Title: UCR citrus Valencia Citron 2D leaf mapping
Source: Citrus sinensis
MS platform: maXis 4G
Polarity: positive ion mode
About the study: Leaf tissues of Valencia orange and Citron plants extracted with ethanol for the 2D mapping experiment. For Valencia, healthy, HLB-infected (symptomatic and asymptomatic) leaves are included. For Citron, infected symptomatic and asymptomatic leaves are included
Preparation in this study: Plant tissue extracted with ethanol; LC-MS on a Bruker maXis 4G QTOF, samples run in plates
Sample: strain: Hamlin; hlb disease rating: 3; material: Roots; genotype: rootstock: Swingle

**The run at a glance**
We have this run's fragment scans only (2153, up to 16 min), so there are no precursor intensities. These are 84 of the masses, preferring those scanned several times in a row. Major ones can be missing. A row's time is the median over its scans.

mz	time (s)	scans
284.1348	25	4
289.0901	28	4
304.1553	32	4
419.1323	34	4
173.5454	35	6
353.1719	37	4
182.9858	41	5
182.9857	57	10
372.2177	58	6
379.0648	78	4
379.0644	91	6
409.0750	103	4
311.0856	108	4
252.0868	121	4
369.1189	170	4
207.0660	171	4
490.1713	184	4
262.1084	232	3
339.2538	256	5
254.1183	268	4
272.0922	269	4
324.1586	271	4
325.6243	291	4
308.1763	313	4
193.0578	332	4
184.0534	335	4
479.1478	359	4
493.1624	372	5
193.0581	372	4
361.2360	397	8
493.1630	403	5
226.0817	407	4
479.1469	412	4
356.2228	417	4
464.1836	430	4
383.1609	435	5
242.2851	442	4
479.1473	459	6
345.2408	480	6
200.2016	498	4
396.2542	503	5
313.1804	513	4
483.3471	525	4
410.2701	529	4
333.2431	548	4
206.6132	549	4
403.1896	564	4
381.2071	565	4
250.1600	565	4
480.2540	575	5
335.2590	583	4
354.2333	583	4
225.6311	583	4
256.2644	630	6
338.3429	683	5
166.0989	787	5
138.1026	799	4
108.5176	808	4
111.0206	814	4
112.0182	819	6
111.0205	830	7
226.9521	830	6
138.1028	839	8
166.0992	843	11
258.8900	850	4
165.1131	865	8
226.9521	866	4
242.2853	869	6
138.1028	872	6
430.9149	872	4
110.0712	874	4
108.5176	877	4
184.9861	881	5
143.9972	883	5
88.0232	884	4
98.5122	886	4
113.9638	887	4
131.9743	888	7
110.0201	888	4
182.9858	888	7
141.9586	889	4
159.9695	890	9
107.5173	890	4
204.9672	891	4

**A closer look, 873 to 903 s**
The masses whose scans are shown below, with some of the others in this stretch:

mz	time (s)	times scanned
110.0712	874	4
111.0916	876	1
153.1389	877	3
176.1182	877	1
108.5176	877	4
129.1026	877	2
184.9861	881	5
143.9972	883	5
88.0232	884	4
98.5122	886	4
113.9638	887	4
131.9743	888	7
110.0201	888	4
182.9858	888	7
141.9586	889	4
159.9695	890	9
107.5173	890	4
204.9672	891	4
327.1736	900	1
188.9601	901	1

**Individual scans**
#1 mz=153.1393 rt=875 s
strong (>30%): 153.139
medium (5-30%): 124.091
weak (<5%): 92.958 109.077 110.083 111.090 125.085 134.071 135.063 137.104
Ion formula C9H17N2+; adduct and structure open. This scan alone may not settle the call.

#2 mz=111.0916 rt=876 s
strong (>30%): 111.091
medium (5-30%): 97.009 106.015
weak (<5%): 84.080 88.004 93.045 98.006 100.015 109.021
Ion formula probably C6H11N2+.

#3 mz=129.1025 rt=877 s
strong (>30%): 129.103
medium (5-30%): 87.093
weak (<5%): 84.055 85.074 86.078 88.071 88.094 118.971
Ion formula C6H13N2O+; adduct and structure open. This scan alone may not settle the call.

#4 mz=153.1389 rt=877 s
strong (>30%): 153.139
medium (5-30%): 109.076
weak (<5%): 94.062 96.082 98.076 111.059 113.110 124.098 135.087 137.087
Ion formula C9H17N2+; adduct and structure open.

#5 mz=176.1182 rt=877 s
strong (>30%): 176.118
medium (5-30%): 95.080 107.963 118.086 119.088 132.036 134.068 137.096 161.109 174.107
Ion formula probably C10H14N3+. This scan alone may not settle the call.

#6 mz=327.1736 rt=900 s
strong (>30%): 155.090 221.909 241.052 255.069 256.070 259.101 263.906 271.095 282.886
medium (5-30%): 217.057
No formula scored well. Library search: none.

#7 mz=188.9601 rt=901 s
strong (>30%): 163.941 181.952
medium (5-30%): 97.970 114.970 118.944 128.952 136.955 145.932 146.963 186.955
Likely inorganic or metal-containing ion.

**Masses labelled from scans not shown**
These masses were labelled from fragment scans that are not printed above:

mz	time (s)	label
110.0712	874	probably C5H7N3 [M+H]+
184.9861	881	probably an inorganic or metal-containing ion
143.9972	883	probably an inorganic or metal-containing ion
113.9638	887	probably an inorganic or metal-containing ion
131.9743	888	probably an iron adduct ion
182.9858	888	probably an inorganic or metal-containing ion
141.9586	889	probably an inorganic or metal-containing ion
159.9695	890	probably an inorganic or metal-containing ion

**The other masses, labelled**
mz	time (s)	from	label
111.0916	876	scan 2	tentatively C6H11N2+
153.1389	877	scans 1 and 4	probably C9H17N2+
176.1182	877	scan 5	tentatively C10H14N3+
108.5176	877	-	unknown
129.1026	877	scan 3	probably C6H13N2O+
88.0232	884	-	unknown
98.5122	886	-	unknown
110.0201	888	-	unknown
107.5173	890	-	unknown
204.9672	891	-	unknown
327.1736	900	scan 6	unknown
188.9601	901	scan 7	probably an inorganic or metal-containing ion